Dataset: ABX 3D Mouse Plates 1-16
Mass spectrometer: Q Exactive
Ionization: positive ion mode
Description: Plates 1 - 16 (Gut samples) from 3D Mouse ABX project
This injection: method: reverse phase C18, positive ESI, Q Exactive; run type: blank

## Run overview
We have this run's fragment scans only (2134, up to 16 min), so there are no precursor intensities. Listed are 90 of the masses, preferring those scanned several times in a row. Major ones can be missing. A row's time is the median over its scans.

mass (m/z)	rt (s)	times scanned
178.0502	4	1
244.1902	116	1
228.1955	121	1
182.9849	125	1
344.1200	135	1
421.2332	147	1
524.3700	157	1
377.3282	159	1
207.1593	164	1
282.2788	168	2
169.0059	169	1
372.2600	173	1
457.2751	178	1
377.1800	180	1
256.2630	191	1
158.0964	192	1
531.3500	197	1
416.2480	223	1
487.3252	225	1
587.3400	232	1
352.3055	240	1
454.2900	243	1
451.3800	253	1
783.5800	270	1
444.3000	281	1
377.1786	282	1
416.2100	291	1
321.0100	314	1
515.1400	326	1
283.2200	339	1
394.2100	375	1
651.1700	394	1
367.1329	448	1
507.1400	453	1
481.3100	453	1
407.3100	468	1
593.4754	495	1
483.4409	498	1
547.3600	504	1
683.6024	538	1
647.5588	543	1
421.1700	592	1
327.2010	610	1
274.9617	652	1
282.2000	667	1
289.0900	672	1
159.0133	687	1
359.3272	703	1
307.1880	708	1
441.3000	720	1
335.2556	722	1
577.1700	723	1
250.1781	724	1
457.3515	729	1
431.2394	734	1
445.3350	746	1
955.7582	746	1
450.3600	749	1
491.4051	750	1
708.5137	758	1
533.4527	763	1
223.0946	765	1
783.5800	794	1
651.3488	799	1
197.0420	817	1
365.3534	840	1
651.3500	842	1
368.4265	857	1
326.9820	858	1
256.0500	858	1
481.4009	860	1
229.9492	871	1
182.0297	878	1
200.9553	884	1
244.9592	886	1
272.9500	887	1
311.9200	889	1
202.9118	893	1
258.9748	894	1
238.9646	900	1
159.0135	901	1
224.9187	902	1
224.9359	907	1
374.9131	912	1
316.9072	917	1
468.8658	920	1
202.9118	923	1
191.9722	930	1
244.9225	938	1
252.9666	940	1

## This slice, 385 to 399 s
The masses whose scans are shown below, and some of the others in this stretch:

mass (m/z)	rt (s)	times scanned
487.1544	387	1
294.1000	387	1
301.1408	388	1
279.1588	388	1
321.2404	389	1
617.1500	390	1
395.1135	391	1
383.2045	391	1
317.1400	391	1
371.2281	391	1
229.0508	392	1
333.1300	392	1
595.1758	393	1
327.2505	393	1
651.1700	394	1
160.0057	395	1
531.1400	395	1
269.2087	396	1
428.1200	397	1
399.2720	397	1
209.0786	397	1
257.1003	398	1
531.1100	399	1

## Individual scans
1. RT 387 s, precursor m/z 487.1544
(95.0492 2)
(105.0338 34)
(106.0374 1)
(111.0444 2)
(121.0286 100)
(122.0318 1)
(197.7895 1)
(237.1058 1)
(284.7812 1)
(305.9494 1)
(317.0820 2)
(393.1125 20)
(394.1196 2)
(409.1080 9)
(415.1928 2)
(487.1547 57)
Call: Best ion formula, uncertain: C32H23O5+.
Assigned peaks:
487.1547 precursor
409.1080 C26H17O5+ loss of C6H6
393.1125 C26H17O4+ loss of C6H6O
105.0338 C7H5O+

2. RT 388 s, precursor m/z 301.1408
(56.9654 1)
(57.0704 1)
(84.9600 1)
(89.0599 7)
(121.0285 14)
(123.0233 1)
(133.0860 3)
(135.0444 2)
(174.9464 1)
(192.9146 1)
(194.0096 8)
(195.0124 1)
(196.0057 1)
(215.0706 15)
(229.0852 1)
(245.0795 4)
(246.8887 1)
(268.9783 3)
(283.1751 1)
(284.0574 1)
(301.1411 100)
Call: C16H22NaO4+; most likely C16H22O4 as [M+Na]+. No structure assigned.
Possible structures for C16H22O4 [M+Na]+ (probability):
0.22 Dibutyl phthalate, CCCCOC(=O)c1ccccc1C(=O)OCCCC
0.04 Diisobutyl phthalate, CC(C)COC(=O)c1ccccc1C(=O)OCC(C)C
0.74 something else
Assigned peaks:
301.1411 precursor
245.0795 C12H14NaO4+ loss of C4H8
135.0444 C8H7O2+ loss of C8H15NaO2
57.0704 C4H9+

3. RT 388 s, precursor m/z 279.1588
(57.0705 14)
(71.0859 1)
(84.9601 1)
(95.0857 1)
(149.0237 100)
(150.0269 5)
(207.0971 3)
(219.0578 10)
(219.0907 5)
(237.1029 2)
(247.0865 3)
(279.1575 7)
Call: C16H23O4+; most likely C16H22O4 as [M+H]+. No structure assigned. Class: Benzene and substituted derivatives.
Assigned peaks:
279.1575 precursor
149.0237 C8H5O3+ loss of C8H18O
57.0705 C4H9+

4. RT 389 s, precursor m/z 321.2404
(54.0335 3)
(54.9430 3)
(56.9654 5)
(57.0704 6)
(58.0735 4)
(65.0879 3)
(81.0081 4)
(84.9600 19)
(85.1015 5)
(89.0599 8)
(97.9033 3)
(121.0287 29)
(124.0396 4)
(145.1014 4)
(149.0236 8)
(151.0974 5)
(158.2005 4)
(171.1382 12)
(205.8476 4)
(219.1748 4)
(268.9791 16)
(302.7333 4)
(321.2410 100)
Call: Fragments with one fitting formula: 89.0599 C4H9O2+, 85.1015 C6H13+, 57.0704 C4H9+, 54.0335 C3H4N+. Commonly read as 89.0599 (polyethylene glycol unit), though other structures fit.

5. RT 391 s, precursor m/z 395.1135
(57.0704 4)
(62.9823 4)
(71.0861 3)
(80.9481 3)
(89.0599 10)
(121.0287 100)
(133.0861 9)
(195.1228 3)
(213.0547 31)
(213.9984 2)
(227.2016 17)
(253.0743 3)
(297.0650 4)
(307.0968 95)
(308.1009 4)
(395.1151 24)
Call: Fragments with one fitting formula: 89.0599 C4H9O2+. Ranked ion formulas (unconfirmed): C14H23N2O9S+ 0.12.

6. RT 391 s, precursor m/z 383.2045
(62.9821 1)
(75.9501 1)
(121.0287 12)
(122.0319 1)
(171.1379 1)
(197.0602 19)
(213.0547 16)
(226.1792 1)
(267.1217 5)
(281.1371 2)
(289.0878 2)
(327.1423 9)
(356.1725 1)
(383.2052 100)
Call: Composition C18H32NaO7+; not identified further.

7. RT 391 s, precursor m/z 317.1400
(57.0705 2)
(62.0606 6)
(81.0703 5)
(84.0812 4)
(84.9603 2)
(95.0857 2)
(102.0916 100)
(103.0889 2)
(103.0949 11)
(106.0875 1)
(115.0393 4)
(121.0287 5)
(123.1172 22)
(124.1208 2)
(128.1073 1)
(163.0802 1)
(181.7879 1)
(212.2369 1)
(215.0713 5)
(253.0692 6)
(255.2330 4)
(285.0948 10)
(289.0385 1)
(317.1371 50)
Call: Fragments with one fitting formula: 123.1172 C9H15+, 62.0606 C2H8NO+.

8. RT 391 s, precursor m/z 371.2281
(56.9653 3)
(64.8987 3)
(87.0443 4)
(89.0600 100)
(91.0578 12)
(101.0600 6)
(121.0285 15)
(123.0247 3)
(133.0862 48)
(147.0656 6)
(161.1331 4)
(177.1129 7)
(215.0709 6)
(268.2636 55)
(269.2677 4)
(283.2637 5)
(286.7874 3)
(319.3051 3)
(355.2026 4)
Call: Likely Octaethylene glycol, OCCOCCOCCOCCOCCOCCOCCOCCO or a close isomer (C16H34O9, [M+H]+).
Possible structures for C16H34O9 [M+H]+ (probability):
0.38 Octaethylene glycol, OCCOCCOCCOCCOCCOCCOCCOCCO
0.62 something else
Assigned peaks:
177.1129 C8H17O4+ loss of C8H18O5
147.0656 C6H11O4+
133.0862 C6H13O3+
101.0600 C5H9O2+
89.0600 C4H9O2+

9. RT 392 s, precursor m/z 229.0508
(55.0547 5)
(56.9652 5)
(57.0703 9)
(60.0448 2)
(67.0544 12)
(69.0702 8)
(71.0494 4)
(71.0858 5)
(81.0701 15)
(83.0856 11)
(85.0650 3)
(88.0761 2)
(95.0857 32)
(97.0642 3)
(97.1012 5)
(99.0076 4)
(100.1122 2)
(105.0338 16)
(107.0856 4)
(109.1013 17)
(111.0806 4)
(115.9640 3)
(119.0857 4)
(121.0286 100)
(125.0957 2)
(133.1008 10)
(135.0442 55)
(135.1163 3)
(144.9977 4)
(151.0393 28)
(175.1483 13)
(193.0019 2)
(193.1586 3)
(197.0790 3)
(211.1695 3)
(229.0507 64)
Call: Fragments with one fitting formula: 133.1008 C10H13+.

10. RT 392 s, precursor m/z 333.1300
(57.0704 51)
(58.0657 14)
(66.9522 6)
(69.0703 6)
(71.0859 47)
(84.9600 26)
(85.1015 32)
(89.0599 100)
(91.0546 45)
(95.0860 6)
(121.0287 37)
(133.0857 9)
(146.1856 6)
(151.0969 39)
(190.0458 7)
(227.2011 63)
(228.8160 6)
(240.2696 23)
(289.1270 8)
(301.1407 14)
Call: Fragments with one fitting formula: 95.0860 C7H11+, 91.0546 C7H7+, 89.0599 C4H9O2+, 85.1015 C6H13+, 71.0859 C5H11+, 69.0703 C5H9+, 58.0657 C3H8N+, 57.0704 C4H9+. Commonly read as 91.0546 (benzyl or tropylium), 89.0599 (polyethylene glycol unit), though other structures fit.

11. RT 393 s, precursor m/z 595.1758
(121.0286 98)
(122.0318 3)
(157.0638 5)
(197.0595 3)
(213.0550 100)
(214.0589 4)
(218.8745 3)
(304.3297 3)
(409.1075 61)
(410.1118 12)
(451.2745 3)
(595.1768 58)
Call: Best ion formula, uncertain: C38H27O7+.
Assigned peaks:
595.1768 precursor
409.1075 C26H17O5+ loss of C12H10O2
213.0550 C13H9O3+

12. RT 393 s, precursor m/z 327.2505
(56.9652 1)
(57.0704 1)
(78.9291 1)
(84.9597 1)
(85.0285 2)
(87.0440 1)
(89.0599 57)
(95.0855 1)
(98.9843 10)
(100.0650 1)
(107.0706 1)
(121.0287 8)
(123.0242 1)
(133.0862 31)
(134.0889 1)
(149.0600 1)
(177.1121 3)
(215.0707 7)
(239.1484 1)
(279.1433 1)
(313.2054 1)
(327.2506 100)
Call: Best ion formula, uncertain: C17H36NaO4+.

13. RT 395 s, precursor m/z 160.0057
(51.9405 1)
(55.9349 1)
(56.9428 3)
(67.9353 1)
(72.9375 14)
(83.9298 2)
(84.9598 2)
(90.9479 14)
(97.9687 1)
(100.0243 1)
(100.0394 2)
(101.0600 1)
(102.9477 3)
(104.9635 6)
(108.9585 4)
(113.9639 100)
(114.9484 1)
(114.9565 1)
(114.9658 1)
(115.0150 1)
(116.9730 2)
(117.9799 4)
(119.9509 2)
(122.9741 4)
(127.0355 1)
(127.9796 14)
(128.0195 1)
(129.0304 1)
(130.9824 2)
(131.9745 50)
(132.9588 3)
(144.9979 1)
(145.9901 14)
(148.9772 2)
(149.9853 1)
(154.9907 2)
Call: Likely inorganic or metal-containing ion.

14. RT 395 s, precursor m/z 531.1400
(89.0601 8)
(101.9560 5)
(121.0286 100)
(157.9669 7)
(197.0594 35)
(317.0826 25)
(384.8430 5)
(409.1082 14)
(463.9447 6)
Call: Fragments with one fitting formula: 89.0601 C4H9O2+. Ranked ion formulas (unconfirmed): C28H23N2O9+ 0.08.

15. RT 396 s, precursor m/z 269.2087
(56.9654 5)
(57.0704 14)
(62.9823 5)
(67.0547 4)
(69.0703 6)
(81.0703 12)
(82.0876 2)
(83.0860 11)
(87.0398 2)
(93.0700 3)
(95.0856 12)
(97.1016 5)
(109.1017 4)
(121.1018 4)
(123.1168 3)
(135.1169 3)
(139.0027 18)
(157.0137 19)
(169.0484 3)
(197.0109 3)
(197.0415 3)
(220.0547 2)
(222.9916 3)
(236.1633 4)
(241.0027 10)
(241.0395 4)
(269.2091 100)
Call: Best ion formula, uncertain: C14H30NaO3+.

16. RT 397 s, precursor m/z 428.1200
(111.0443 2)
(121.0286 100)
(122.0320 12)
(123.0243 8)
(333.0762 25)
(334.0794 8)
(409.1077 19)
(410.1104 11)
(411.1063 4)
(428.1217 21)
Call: Mass differences fit H2O to 410.1104. Ranked ion formulas (unconfirmed): C17H23N3O8P+ 0.15.

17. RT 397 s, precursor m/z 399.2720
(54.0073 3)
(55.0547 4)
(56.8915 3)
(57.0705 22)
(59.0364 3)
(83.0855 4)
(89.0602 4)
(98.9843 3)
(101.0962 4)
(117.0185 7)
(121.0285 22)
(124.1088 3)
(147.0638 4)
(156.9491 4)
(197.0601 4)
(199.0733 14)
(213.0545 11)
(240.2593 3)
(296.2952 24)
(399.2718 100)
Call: Fragments with one fitting formula: 89.0602 C4H9O2+, 83.0855 C6H11+, 57.0705 C4H9+, 55.0547 C4H7+. Commonly read as 89.0602 (polyethylene glycol unit), though other structures fit.

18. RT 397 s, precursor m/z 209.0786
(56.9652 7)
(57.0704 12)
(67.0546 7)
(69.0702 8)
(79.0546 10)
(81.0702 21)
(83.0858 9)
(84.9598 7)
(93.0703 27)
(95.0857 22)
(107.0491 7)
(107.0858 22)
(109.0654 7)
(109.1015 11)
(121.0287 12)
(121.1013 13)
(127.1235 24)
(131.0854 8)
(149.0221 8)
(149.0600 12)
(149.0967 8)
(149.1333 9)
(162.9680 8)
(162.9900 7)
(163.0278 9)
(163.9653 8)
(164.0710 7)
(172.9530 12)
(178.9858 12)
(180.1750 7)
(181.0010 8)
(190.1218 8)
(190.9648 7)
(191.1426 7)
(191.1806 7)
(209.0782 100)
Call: Fragments with one fitting formula: 109.1015 C8H13+, 109.0654 C7H9O+, 107.0858 C8H11+, 95.0857 C7H11+, 93.0703 C7H9+, 83.0858 C6H11+, 81.0702 C6H9+, 79.0546 C6H7+, 69.0702 C5H9+, 67.0546 C5H7+, 57.0704 C4H9+.

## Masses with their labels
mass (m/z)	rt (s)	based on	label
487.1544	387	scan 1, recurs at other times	tentatively C32H23O5+ (perhaps background, or a peak's tail)
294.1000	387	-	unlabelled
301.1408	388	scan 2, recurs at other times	probably C16H22O4 [M+Na]+ (perhaps background, or a peak's tail)
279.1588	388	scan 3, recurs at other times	probably C16H22O4 [M+H]+ (perhaps background, or a peak's tail)
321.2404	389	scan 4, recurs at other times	unlabelled (perhaps background, or a peak's tail)
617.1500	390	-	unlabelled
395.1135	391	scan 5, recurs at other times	unlabelled (perhaps background, or a peak's tail)
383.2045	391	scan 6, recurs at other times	probably C18H32NaO7+ (perhaps background, or a peak's tail)
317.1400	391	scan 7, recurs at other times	unlabelled (perhaps background, or a peak's tail)
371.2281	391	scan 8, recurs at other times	likely Octaethylene glycol or an isomer, C16H34O9 [M+H]+, usually a lab contaminant (perhaps background, or a peak's tail)
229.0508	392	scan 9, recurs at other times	unlabelled (perhaps background, or a peak's tail)
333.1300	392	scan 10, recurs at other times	unlabelled (perhaps background, or a peak's tail)
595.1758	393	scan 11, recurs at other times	tentatively C38H27O7+ (perhaps background, or a peak's tail)
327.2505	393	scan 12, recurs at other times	tentatively C17H36NaO4+ (perhaps background, or a peak's tail)
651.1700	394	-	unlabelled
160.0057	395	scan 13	probably an inorganic or metal-containing ion
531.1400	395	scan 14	unlabelled
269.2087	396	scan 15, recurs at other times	tentatively C14H30NaO3+ (perhaps background, or a peak's tail)
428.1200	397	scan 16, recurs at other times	unlabelled (perhaps background, or a peak's tail)
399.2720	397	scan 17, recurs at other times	unlabelled (perhaps background, or a peak's tail)
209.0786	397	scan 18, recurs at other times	unlabelled (perhaps background, or a peak's tail)
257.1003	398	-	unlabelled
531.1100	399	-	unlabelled